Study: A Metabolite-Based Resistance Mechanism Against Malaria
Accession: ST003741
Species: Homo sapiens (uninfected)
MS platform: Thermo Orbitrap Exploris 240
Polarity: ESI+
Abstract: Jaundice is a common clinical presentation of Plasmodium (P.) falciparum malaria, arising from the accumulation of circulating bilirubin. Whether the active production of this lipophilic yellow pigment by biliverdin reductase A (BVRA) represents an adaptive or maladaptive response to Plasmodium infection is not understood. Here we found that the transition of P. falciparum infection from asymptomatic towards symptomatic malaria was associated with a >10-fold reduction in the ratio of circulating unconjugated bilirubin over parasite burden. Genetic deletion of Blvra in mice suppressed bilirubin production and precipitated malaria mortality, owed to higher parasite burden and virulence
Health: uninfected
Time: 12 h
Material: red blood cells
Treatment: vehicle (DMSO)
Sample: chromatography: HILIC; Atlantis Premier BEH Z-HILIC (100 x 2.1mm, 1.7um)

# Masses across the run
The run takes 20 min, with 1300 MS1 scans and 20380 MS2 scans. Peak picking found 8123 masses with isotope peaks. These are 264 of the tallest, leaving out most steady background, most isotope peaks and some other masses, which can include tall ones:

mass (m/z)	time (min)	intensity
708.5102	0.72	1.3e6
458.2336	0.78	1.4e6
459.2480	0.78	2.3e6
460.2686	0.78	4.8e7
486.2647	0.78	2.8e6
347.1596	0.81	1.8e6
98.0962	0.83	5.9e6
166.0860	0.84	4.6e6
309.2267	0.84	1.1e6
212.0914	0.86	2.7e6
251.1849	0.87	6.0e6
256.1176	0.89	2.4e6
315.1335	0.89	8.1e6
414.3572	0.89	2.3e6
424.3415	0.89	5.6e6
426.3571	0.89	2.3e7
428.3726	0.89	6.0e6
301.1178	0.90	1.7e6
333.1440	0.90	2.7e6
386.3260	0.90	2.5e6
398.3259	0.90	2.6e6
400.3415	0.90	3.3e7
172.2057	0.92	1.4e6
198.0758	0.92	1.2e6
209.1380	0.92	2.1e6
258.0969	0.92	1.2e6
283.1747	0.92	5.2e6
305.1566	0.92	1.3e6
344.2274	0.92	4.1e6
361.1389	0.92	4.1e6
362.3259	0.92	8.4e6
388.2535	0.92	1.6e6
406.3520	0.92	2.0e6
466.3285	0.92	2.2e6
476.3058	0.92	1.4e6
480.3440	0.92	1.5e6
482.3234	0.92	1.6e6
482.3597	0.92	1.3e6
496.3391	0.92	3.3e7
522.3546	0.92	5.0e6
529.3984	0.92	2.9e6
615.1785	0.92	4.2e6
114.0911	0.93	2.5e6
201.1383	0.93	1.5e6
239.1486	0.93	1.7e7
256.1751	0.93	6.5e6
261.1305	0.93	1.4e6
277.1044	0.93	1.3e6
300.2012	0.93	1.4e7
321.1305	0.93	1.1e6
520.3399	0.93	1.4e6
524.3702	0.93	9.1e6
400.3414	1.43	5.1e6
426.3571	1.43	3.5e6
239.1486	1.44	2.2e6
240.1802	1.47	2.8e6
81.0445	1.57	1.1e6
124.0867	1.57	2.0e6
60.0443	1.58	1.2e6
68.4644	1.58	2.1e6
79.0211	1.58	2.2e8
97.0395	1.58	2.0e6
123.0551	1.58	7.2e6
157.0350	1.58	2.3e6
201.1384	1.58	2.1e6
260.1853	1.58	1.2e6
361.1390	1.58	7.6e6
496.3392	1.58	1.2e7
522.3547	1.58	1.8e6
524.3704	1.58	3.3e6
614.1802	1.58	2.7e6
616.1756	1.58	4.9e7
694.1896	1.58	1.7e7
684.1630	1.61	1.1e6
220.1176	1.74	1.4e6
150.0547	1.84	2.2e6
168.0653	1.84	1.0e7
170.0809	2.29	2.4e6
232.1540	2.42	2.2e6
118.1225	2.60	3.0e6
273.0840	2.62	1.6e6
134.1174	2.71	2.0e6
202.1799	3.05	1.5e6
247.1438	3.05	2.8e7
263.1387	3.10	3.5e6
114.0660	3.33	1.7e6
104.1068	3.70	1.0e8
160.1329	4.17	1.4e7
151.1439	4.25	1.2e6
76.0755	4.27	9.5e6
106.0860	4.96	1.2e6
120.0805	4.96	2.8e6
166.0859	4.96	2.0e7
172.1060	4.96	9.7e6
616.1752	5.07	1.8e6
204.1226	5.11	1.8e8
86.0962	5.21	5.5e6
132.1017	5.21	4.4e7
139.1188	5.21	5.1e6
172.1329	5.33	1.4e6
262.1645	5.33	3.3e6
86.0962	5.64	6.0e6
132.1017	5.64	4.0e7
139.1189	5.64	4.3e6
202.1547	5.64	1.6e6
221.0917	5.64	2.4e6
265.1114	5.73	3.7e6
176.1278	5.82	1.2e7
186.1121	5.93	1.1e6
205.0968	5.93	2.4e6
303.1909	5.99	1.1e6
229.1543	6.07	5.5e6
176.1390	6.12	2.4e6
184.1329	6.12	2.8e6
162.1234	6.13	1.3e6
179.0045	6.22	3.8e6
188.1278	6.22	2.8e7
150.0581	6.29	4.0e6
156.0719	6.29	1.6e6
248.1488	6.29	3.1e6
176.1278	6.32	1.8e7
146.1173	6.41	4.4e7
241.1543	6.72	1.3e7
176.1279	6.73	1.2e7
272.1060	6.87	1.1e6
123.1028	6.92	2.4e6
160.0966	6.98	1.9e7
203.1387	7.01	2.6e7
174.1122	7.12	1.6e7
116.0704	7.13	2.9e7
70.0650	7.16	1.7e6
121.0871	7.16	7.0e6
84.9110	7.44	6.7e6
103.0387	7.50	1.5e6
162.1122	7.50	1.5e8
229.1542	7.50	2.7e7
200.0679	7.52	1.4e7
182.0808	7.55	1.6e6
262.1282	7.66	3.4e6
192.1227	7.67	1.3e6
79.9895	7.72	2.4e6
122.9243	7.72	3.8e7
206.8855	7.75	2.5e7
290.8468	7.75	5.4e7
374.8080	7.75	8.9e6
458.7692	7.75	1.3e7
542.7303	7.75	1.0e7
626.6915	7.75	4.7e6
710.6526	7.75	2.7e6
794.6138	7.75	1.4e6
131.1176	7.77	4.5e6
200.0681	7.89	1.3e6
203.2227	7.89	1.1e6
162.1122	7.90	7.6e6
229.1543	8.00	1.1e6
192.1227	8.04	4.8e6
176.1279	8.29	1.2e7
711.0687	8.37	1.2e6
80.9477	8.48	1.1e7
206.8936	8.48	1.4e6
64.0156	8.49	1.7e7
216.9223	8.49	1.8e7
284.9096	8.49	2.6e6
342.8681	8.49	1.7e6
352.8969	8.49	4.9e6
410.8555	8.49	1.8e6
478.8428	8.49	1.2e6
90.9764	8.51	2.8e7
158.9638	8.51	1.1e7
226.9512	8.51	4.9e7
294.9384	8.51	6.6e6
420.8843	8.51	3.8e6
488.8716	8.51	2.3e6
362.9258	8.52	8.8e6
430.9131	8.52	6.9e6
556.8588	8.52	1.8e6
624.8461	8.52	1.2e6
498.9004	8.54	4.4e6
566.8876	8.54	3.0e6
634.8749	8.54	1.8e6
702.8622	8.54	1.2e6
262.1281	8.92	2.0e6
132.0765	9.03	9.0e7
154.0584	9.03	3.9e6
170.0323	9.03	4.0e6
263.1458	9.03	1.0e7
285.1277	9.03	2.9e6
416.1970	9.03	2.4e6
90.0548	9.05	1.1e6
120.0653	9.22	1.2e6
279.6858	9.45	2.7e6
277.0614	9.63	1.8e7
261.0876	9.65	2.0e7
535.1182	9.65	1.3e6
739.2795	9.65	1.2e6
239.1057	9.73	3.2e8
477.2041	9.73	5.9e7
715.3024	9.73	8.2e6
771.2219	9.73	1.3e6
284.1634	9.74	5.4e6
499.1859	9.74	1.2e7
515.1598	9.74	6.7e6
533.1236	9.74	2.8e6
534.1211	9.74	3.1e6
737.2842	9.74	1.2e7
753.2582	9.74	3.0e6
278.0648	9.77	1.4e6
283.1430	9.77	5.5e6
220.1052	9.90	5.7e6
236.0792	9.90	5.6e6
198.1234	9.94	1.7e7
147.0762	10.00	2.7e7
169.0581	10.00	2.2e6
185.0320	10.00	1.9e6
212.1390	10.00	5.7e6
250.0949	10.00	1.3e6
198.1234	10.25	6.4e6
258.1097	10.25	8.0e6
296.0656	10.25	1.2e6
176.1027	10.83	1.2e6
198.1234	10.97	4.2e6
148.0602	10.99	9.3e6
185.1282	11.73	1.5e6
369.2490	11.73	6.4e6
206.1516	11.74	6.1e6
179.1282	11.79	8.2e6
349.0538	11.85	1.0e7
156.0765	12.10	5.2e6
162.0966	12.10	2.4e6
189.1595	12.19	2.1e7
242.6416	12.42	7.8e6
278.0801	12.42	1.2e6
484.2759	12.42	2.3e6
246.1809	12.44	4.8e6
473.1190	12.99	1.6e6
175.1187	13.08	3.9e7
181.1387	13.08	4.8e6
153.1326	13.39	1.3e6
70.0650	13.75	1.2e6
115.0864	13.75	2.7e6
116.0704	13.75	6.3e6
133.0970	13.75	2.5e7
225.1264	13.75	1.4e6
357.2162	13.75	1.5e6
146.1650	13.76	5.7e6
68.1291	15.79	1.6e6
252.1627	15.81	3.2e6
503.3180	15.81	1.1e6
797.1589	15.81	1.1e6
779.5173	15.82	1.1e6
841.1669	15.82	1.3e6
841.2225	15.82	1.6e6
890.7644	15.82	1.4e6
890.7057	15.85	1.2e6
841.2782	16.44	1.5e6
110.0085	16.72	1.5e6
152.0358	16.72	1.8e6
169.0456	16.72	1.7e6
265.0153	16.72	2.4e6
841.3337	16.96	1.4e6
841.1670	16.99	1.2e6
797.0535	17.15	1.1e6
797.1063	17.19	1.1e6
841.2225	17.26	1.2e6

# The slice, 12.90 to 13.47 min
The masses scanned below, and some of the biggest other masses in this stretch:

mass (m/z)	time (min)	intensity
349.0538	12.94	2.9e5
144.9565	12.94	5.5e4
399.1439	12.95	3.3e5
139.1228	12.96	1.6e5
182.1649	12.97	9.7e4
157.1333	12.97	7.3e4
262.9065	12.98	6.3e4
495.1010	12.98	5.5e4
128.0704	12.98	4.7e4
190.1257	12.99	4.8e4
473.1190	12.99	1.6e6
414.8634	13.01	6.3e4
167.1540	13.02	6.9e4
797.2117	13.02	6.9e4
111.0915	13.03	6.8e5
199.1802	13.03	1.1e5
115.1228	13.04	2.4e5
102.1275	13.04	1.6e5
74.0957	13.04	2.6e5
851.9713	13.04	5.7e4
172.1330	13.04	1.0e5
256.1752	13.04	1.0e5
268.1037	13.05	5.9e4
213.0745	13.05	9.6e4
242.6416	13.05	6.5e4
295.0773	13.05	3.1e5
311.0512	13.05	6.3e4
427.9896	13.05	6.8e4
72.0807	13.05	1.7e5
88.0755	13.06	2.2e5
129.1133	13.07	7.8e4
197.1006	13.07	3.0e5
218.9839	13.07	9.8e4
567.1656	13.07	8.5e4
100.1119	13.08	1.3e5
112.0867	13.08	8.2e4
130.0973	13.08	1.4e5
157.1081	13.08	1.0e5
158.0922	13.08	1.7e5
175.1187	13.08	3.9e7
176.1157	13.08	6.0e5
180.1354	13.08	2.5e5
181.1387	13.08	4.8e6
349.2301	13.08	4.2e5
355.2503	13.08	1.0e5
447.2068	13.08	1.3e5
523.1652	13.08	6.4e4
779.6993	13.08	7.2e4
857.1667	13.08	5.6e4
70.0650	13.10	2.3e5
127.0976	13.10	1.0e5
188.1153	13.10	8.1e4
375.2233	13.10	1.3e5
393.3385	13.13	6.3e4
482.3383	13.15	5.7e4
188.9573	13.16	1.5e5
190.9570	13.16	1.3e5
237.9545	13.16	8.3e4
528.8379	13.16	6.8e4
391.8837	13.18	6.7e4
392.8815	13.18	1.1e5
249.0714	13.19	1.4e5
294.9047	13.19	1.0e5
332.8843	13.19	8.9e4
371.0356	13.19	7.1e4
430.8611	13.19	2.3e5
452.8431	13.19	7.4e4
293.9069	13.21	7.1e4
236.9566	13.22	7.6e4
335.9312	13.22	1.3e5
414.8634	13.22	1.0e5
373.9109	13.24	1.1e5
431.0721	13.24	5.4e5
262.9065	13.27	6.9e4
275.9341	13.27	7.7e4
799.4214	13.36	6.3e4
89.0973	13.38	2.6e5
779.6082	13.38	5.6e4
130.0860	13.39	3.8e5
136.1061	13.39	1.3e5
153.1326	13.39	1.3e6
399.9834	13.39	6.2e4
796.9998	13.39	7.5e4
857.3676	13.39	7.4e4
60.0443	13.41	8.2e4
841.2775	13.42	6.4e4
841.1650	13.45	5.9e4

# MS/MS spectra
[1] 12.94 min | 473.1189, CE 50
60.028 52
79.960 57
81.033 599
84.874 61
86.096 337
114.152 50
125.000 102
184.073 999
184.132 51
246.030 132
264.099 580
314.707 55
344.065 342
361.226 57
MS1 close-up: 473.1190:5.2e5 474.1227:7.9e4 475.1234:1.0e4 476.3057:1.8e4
Ion C14H27N4O10P2+, likely [M+H]+ of C14H26N4O10P2; structure open. Estimated probability 0.78.
Candidates for C14H26N4O10P2 [M+H]+, with the chance of each: C[N+](C)(C)CCOP(=O)(O)OP(=O)([O-])OCC1OC(n2ccc(N)nc2=O)CC1O, p=0.31; other, p=0.69
Peak formulas, by exact mass: 344.065 C10H20NO8P2+; 264.099 C10H19NO5P+; 184.073 C5H15NO4P+; 125.000 C2H6O4P+; 86.096 C5H12N+; 81.033 C5H5O+

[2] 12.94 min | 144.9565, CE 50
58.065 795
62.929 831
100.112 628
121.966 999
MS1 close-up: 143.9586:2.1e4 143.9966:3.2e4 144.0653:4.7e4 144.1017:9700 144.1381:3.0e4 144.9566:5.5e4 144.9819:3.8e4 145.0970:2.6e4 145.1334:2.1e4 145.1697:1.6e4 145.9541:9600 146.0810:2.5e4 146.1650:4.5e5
Reads as inorganic or metal-containing ion. Estimated probability 0.80. The spectrum may be mixed.

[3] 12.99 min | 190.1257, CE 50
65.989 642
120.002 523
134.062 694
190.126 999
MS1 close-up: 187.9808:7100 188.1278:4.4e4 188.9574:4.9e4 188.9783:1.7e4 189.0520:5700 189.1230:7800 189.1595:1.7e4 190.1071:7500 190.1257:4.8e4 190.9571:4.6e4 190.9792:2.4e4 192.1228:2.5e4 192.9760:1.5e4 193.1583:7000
Tentative composition C9H20NOS+.

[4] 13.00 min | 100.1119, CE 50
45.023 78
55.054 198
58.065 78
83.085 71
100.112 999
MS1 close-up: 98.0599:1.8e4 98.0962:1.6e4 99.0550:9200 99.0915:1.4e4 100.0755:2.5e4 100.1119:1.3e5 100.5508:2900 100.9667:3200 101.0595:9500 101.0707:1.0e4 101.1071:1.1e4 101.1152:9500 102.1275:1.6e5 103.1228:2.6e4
Ion C6H14N+, likely [M+H]+ of C6H13N; structure open. Estimated probability 0.86.
Candidates for C6H13N [M+H]+, with the chance of each: Cyclohexylamine, NC1CCCCC1, p=0.48; 2,3-dimethylbut-3-en-1-amine, C=C(C)C(C)CN, p=0.04; 2-methylpent-1-en-3-amine, C=C(C)C(N)CC, p=0.03; other, p=0.45
Peak formulas, by exact mass: 100.112 C6H14N+ (precursor); 83.085 C6H11+ (loss of NH3); 58.065 C3H8N+ (loss of C3H6); 55.054 C4H7+ (loss of C2H7N)

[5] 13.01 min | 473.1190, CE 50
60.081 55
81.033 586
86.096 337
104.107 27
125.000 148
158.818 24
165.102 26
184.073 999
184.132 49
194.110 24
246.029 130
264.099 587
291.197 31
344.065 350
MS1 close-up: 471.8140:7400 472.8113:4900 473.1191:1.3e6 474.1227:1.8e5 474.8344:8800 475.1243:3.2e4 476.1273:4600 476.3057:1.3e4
Ion C14H27N4O10P2+, likely [M+H]+ of C14H26N4O10P2; structure open. Estimated probability 0.78. Likely class: Organooxygen compounds.
Candidates for C14H26N4O10P2 [M+H]+, with the chance of each: C[N+](C)(C)CCOP(=O)(O)OP(=O)([O-])OCC1OC(n2ccc(N)nc2=O)CC1O, p=0.31; other, p=0.69
Peak formulas, by exact mass: 344.065 C10H20NO8P2+; 264.099 C10H19NO5P+; 184.073 C5H15NO4P+; 125.000 C2H6O4P+; 86.096 C5H12N+; 81.033 C5H5O+; 60.081 C3H10N+

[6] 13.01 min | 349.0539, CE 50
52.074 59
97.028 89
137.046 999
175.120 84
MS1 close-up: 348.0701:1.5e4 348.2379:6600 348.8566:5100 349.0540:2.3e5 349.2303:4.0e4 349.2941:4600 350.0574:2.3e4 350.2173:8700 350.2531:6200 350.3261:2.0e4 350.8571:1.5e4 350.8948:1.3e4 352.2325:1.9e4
Tentatively Inosine-5'-monophosphate, O=c1nc[nH]c2c1ncn2C1OC(COP(=O)(O)O)C(O)C1O (C10H13N4O8P, [M+H]+). Estimated probability 0.51.
Candidates for C10H13N4O8P [M+H]+, with the chance of each: Inosine-5'-monophosphate, O=c1nc[nH]c2c1ncn2C1OC(COP(=O)(O)O)C(O)C1O, p=0.51; Inosine 2'-phosphate, O=c1nc[nH]c2c1ncn2C1OC(CO)C(O)C1OP(=O)(O)O, p=0.04; other, p=0.45
Peak formulas, by exact mass: 137.046 C5H5N4O+; 97.028 C5H5O2+

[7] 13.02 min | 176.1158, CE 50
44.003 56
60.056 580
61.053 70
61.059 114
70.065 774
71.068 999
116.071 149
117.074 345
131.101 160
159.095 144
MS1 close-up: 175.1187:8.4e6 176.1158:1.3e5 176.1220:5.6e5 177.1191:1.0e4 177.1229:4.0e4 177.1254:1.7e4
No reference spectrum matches. No confident formula. The spectrum may be mixed.

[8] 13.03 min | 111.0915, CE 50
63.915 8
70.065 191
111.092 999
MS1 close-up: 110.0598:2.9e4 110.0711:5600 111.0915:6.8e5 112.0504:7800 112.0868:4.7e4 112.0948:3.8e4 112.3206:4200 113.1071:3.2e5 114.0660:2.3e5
Ion formula C6H11N2+; adduct and structure open. This scan alone may not settle the call. Estimated probability 0.97.
Peak formulas, by exact mass: 111.092 C6H11N2+ (precursor); 70.065 C4H8N+ (loss of C2H3N)

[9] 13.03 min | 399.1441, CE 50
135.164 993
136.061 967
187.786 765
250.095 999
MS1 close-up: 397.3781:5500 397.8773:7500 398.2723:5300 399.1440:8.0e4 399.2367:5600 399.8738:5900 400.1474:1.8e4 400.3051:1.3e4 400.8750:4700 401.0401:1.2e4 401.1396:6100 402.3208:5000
Tentative composition C15H23N6O5S+. Estimated probability 0.84. Likely class: 5'-deoxyribonucleosides.
Peak formulas, by exact mass: 250.095 C12H14N2O4+•; 136.061 C5H6N5+

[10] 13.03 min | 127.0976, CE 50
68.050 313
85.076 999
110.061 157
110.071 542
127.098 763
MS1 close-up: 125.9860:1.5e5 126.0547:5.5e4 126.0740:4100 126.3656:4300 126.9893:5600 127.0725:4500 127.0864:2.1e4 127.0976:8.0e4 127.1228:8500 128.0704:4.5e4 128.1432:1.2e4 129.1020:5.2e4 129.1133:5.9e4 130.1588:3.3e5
Ion C5H11N4+, likely [M+H]+ of C5H10N4; structure open. Estimated probability 0.87. Likely class: Organonitrogen compounds.
Candidates for C5H10N4 [M+H]+, with the chance of each: 2-(3-cyanopropyl)guanidine, N#CCCCN=C(N)N, p=0.49; 5,6-dihydro-1H-pyridazine-2-carboximidamide, N=C(N)N1C=CCCN1, p=0.04; other, p=0.47
Peak formulas, by exact mass: 127.098 C5H11N4+ (precursor); 110.071 C5H8N3+ (loss of NH3); 85.076 C4H9N2+ (loss of CH2N2); 68.050 C4H6N+ (loss of CH5N3)

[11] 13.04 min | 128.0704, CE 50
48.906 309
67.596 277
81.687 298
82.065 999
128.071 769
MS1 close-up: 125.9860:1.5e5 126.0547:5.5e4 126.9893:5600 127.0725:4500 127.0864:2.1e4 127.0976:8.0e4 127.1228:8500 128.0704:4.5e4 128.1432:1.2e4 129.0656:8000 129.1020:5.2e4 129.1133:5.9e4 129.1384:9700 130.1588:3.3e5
Ion C6H10NO2+, likely [M+H]+ of C6H9NO2; structure open. This scan alone may not settle the call. Estimated probability 0.73.
Candidates for C6H9NO2 [M+H]+, with the chance of each: 2,3,4,5-tetrahydropyridine-2-carboxylic acid, O=C(O)C1CCCC=N1, p=0.25; 4-Methylene-proline, C=C1CNC(C(=O)O)C1, p=0.09; 4-methyl-2,3-dihydro-1H-pyrrole-2-carboxylic acid, CC1=CNC(C(=O)O)C1, p=0.09; other, p=0.57
Peak formulas, by exact mass: 128.071 C6H10NO2+ (precursor); 82.065 C5H8N+ (loss of CH2O2)

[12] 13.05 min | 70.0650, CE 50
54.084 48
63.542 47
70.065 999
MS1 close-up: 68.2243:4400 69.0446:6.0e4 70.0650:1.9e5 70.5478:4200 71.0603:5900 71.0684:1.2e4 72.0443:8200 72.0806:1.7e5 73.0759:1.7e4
Tentative composition C4H8N+. This scan alone may not settle the call.

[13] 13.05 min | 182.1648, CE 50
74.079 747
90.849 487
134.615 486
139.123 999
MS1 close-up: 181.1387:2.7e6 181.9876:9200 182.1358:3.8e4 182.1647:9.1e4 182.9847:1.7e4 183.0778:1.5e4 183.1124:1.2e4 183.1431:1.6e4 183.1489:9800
Tentative composition C10H20N3+. This scan alone may not settle the call. Some main peaks are unassigned, so the spectrum may be mixed.

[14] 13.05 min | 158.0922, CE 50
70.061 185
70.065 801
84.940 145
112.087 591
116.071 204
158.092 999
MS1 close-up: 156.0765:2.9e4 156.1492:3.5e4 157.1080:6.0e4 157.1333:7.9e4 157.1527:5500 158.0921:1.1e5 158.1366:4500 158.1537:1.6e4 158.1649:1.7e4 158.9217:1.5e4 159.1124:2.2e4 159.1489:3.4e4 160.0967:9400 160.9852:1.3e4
Ion C6H12N3O2+, likely [M+H]+ of C6H11N3O2; structure open. Estimated probability 0.80. Likely class: Carboxylic acids and derivatives.
Candidates for C6H11N3O2 [M+H]+, with the chance of each: 1-methanehydrazonoylpyrrolidine-2-carboxylic acid, NN=CN1CCCC1C(=O)O, p=0.07; 2-[carbamimidoyl(methyl)amino]but-3-enoic acid, C=CC(C(=O)O)N(C)C(=N)N, p=0.04; NC1=NCCCC(C(=O)O)N1, p=0.03; other, p=0.86
Peak formulas, by exact mass: 158.092 C6H12N3O2+ (precursor); 116.071 C5H10NO2+ (loss of CH2N2); 112.087 C5H10N3+ (loss of CH2O2); 70.065 C4H8N+ (loss of C2H4N2O2)

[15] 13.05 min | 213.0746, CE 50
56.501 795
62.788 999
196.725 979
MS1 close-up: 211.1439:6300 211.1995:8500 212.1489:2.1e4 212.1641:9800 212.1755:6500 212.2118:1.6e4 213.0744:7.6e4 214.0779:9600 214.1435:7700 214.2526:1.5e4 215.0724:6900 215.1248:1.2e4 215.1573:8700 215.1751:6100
Ion formula C6H14KN4O2+; adduct and structure open. This ion alone may not settle the call. Some main peaks are unassigned, so the spectrum may be mixed.

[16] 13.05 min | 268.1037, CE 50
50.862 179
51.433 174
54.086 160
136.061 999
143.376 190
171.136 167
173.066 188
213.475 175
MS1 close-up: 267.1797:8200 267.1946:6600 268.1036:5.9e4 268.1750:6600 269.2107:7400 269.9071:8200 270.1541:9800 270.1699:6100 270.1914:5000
Ion C10H14N5O4+, likely [M+H]+ of C10H13N5O4; structure open. Estimated probability 0.72.
Candidates for C10H13N5O4 [M+H]+, with the chance of each: 2-(hydroxymethyl)-5-(2-imino-1H-purin-9-yl)oxolane-3,4-diol, N=c1nc2c(c[nH]1)ncn2C1OC(CO)C(O)C1O, p=0.15; Adenosine, Nc1ncnc2c1ncn2C1OC(CO)C(O)C1O, p=0.06; Nc1nncc2c1ncn2C1OC(CO)C(O)C1O, p=0.04; other, p=0.75
Peak formulas, by exact mass: 173.066 C5H9N4O3+ (loss of C5H5NO); 136.061 C5H6N5+

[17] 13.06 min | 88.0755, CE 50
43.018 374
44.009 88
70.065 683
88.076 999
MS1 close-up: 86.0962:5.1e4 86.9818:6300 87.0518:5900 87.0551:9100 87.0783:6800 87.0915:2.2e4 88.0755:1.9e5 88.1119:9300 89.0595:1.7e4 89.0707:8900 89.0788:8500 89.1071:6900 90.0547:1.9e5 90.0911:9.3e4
Ion C4H10NO+, likely [M+H]+ of C4H9NO; structure open. Estimated probability 0.83.
Candidates for C4H9NO [M+H]+, with the chance of each: 2-(1-Aziridinyl)ethanol, OCCN1CC1, p=0.14; 3-aminobut-3-en-2-ol, C=C(N)C(C)O, p=0.04; other, p=0.82
Peak formulas, by exact mass: 88.076 C4H10NO+ (precursor); 70.065 C4H8N+ (loss of H2O); 43.018 C2H3O+ (loss of C2H7N)

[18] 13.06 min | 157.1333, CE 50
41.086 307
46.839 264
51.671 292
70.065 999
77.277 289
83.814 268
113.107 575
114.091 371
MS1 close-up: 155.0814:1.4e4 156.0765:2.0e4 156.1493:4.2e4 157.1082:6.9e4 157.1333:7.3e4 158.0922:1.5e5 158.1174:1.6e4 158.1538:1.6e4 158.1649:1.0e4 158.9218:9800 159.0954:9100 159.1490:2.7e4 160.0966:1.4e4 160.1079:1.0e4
Ion C8H17N2O+, likely [M+H]+ of C8H16N2O; structure open. Estimated probability 0.91.
Peak formulas, by exact mass: 114.091 C6H12NO+ (loss of C2H5N); 113.107 C6H13N2+ (loss of C2H4O); 70.065 C4H8N+ (loss of C4H9NO)

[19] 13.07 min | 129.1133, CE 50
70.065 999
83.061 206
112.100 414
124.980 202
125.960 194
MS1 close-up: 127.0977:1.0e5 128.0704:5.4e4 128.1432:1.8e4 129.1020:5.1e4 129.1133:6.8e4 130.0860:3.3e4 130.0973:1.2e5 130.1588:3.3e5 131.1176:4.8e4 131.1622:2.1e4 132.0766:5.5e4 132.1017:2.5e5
Ion C5H13N4+, likely [M+H]+ of C5H12N4; structure open. Estimated probability 0.76.
Peak formulas, by exact mass: 83.061 C4H7N2+ (loss of CH6N2); 70.065 C4H8N+ (loss of CH5N3)

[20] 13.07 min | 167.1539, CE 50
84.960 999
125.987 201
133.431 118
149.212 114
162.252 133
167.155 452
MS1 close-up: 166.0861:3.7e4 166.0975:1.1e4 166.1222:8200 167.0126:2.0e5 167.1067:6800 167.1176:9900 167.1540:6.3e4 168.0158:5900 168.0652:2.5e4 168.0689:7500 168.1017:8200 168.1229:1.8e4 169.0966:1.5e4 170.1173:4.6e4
Reads as inorganic or metal-containing ion. This scan alone may not settle the call. Estimated probability 0.78. The spectrum may be mixed.

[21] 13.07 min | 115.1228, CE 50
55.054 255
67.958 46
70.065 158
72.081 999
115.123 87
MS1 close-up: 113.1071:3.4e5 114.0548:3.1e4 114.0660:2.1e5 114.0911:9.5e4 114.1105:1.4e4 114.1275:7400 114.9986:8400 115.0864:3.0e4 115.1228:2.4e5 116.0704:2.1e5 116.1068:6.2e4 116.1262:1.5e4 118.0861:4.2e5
Ion C6H15N2+, likely [M+H]+ of C6H14N2; structure open. Estimated probability 0.74.
Candidates for C6H14N2 [M+H]+, with the chance of each: 2,4,5-trimethylimidazolidine, CC1NC(C)C(C)N1, p=0.05; 2-methyl-1,3-diazepane, CC1NCCCCN1, p=0.04; N'-ethenylbutane-1,4-diamine, C=CNCCCCN, p=0.04; 2-(aziridin-1-yl)-2-methylpropan-1-amine, CC(C)(CN)N1CC1, p=0.03; other, p=0.84
Peak formulas, by exact mass: 115.123 C6H15N2+ (precursor); 72.081 C4H10N+ (loss of C2H5N); 70.065 C4H8N+ (loss of C2H7N); 55.054 C4H7+ (loss of C2H8N2)

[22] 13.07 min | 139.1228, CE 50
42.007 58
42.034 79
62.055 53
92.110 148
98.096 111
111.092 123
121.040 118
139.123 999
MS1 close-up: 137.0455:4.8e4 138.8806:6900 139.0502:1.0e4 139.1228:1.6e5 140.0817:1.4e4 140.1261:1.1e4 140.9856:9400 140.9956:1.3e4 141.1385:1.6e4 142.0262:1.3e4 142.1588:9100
Ion formula C8H15N2+; adduct and structure open.

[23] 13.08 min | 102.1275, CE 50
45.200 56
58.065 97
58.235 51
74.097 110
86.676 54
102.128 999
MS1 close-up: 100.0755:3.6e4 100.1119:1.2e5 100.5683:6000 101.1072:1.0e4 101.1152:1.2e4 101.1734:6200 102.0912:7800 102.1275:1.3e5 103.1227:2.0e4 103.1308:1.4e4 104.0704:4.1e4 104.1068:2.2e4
Ion C6H16N+, likely [M+H]+ of C6H15N; structure open. Estimated probability 0.91.
Candidates for C6H15N [M+H]+, with the chance of each: Triethylamine, CCN(CC)CC, p=0.49; other, p=0.51
Peak formulas, by exact mass: 102.128 C6H16N+ (precursor); 74.097 C4H12N+ (loss of C2H4); 58.065 C3H8N+ (loss of C3H8)

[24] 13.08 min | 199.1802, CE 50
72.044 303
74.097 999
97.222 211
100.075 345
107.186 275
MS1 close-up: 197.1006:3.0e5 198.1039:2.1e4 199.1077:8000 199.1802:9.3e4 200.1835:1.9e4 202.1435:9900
Ion C11H23N2O+, likely [M+H]+ of C11H22N2O; structure open. Estimated probability 0.95. Likely class: Organic carbonic acids and derivatives.
Candidates for C11H22N2O [M+H]+, with the chance of each: 3-cyclohexyl-1,1-diethylurea, CCN(CC)C(=O)NC1CCCCC1, p=0.20; other, p=0.80
Peak formulas, by exact mass: 100.075 C5H10NO+ (loss of C6H13N); 74.097 C4H12N+; 72.044 C3H6NO+

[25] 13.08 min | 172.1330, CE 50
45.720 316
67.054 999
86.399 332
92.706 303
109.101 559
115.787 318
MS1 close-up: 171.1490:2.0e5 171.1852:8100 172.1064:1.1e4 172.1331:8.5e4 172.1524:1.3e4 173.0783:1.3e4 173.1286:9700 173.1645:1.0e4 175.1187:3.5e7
Ion formula C9H18NO2+; adduct and structure open. Estimated probability 1.00.
Peak formulas, by exact mass: 109.101 C8H13+ (loss of CH5NO2); 67.054 C5H7+

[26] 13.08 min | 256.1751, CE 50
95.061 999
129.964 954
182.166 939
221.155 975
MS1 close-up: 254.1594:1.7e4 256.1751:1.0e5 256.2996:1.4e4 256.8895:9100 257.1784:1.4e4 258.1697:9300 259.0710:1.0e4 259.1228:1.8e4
Ion formula C10H26NO6+; adduct and structure open. This ion alone may not settle the call. Some main peaks are unassigned, so the spectrum may be mixed.

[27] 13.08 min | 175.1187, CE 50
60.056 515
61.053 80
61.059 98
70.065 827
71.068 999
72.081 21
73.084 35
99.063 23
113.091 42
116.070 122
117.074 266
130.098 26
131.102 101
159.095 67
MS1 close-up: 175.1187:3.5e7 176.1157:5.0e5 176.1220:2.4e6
Appears at about the same time as scan 15, and together they fit one molecule, C6H14N4O2, as [M+K]+ there and [M+H]+ here. That would make the ion C6H15N4O2+.
Peak formulas, by exact mass: 116.070 C5H10NO2+ (loss of CH5N3); 70.065 C4H8N+

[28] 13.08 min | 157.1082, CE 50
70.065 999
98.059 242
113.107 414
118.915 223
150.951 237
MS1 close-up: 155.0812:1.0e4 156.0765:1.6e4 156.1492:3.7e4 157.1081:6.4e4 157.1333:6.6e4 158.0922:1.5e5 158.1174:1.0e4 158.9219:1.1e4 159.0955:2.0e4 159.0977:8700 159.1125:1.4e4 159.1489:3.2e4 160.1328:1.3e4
Ion formula C6H13N4O+; adduct and structure open. Estimated probability 1.00. The spectrum may be mixed.
Peak formulas, by exact mass: 98.059 C5H8NO+ (loss of CH5N3); 70.065 C4H8N+ (loss of C2H5N3O)

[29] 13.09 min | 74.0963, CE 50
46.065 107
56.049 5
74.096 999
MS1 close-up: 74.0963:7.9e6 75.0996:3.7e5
Ion formula C4H12N+; adduct and structure open. Estimated probability 1.00. Likely class: Organonitrogen compounds. Possibly formed in the source.
Peak formulas, by exact mass: 74.096 C4H12N+ (precursor); 46.065 C2H8N+ (loss of C2H4)

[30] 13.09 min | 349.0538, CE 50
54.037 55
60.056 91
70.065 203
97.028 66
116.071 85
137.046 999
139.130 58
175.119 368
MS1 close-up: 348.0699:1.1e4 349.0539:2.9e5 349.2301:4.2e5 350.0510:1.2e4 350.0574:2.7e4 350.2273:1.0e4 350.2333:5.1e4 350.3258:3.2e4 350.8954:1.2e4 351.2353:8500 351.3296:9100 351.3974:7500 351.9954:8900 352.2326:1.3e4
[M+H]+ of C10H13N4O8P; a weak lead is Inosine-5'-monophosphate, O=c1nc[nH]c2c1ncn2C1OC(COP(=O)(O)O)C(O)C1O or something close to it. Estimated probability 0.57. The spectrum may be mixed.
Candidates for C10H13N4O8P [M+H]+, with the chance of each: Inosine-5'-monophosphate, O=c1nc[nH]c2c1ncn2C1OC(COP(=O)(O)O)C(O)C1O, p=0.32; O=P(O)(O)OCC1OC(Oc2ncnc3nc[nH]c23)C(O)C1O, p=0.04; Inosine 2'-phosphate, O=c1nc[nH]c2c1ncn2C1OC(CO)C(O)C1OP(=O)(O)O, p=0.04; inosine 3'-monophosphate, O=P(O)(O)OC1C(CO)OC(n2cnc3c(O)ncnc32)C1O, p=0.03; other, p=0.57
Peak formulas, by exact mass: 137.046 C5H5N4O+; 116.071 C5H10NO2+; 97.028 C5H5O2+; 70.065 C4H8N+

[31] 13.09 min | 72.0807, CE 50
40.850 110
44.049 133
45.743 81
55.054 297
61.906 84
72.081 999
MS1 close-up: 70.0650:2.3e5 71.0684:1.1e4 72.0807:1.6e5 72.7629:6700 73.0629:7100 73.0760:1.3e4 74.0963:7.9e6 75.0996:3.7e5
Ion C4H10N+, likely [M+H]+ of C4H9N; structure open. Estimated probability 0.88.
Peak formulas, by exact mass: 72.081 C4H10N+ (precursor); 55.054 C4H7+ (loss of NH3); 44.049 C2H6N+ (loss of C2H4)

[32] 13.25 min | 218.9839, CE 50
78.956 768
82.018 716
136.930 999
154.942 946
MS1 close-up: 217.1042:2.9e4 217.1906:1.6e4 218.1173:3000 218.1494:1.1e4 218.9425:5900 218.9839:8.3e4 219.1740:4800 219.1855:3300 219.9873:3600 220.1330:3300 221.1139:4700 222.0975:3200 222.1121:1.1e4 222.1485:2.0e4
Reads as inorganic or metal-containing ion. Estimated probability 0.65.

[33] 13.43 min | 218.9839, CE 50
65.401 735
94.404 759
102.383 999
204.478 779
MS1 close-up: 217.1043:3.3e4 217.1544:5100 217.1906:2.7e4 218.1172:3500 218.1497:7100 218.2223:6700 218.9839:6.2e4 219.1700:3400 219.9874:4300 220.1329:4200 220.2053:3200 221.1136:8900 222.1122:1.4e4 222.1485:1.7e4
Reads as inorganic or metal-containing ion. This scan alone may not settle the call. Estimated probability 0.78.

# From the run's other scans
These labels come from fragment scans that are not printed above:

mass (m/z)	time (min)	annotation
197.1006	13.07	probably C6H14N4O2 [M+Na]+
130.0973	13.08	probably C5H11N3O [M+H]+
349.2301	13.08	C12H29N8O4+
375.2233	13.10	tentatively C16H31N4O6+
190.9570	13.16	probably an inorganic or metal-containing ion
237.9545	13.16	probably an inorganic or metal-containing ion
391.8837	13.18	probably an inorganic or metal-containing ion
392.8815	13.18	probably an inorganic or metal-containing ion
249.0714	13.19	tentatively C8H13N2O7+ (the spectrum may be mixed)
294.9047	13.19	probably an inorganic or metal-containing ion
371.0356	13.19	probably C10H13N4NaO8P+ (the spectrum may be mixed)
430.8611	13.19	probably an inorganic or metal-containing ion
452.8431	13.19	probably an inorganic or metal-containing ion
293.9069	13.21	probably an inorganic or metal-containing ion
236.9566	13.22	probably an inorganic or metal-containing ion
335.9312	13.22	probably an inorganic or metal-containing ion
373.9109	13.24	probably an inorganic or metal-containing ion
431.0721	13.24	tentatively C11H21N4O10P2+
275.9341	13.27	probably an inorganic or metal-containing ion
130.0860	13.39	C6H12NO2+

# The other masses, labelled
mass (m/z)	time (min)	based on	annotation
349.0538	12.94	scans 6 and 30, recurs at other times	tentatively Inosine-5'-monophosphate, C10H13N4O8P [M+H]+ (perhaps background, or a peak's tail)
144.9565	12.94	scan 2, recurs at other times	probably an inorganic or metal-containing ion (perhaps background, or a peak's tail)
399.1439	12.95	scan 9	tentatively C15H23N6O5S+
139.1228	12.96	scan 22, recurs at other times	probably C8H15N2+ (perhaps background, or a peak's tail)
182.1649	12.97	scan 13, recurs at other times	tentatively C10H20N3+ (the spectrum may be mixed) (perhaps background, or a peak's tail)
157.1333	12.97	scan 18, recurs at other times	probably C8H16N2O [M+H]+ (perhaps background, or a peak's tail)
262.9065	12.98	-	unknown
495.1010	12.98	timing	probably [M+Na]+ of the molecule that gives 473.1190 (C14H26N4O10P2)
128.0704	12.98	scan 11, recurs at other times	probably C6H9NO2 [M+H]+ (perhaps background, or a peak's tail)
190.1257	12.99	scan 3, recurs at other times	tentatively C9H20NOS+ (perhaps background, or a peak's tail)
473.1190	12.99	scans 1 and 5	probably C14H26N4O10P2 [M+H]+
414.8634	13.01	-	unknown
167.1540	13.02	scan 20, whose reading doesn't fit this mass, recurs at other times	unknown (perhaps background, or a peak's tail)
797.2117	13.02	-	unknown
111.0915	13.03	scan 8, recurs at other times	probably C6H11N2+ (perhaps background, or a peak's tail)
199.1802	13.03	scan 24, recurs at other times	probably C11H22N2O [M+H]+ (perhaps background, or a peak's tail)
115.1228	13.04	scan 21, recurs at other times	probably C6H14N2 [M+H]+ (perhaps background, or a peak's tail)
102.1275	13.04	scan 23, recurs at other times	probably C6H15N [M+H]+ (perhaps background, or a peak's tail)
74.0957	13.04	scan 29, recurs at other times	C4H12N+ (perhaps background, or a peak's tail)
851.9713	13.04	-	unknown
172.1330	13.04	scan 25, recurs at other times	C9H18NO2+ (perhaps background, or a peak's tail)
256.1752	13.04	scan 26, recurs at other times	probably C10H26NO6+ (the spectrum may be mixed) (perhaps background, or a peak's tail)
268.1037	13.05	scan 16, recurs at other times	probably C10H13N5O4 [M+H]+ (perhaps background, or a peak's tail)
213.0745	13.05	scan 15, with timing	probably [M+K]+ of the molecule that gives 197.1006 (C6H14N4O2)
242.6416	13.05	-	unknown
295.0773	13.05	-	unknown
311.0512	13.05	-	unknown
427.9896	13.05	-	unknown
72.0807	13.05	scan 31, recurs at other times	probably C4H9N [M+H]+ (perhaps background, or a peak's tail)
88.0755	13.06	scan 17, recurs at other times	probably C4H9NO [M+H]+ (perhaps background, or a peak's tail)
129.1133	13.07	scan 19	probably C5H12N4 [M+H]+
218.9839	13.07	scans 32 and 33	probably an inorganic or metal-containing ion
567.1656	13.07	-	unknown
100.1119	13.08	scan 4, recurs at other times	probably C6H13N [M+H]+ (perhaps background, or a peak's tail)
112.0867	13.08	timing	probably an in-source fragment of the molecule that gives 158.0922 (C6H11N3O2)
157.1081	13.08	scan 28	C6H13N4O+ (the spectrum may be mixed)
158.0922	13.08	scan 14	probably C6H11N3O2 [M+H]+
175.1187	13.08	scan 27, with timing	probably [M+H]+ of the molecule that gives 197.1006 (C6H14N4O2)
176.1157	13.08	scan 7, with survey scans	probably an isotope peak of 175.1187
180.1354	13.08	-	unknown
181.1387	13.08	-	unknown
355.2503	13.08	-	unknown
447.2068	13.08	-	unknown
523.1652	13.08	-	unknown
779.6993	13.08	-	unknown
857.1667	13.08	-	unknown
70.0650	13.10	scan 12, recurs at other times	tentatively C4H8N+ (perhaps background, or a peak's tail)
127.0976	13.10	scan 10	probably C5H10N4 [M+H]+
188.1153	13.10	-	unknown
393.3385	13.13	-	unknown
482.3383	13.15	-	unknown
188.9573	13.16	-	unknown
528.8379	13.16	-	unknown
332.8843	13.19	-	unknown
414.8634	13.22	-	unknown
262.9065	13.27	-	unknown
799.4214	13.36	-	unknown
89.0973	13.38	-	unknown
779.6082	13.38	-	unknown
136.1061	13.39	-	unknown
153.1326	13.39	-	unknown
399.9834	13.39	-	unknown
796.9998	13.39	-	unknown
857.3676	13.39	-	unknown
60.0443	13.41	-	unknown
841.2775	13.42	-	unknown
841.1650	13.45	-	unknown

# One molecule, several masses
- At 12.99 min, 2 masses probably come from one molecule, C14H26N4O10P2: 473.1190 [M+H]+ and 495.1010 [M+Na]+.
- At 13.07 min, 3 masses probably come from one molecule, C6H14N4O2: 197.1006 [M+Na]+, 175.1187 [M+H]+ and 213.0745 [M+K]+.
- At 13.08 min, 2 masses probably come from one molecule, C6H11N3O2: 158.0922 [M+H]+ and 112.0867 fragment.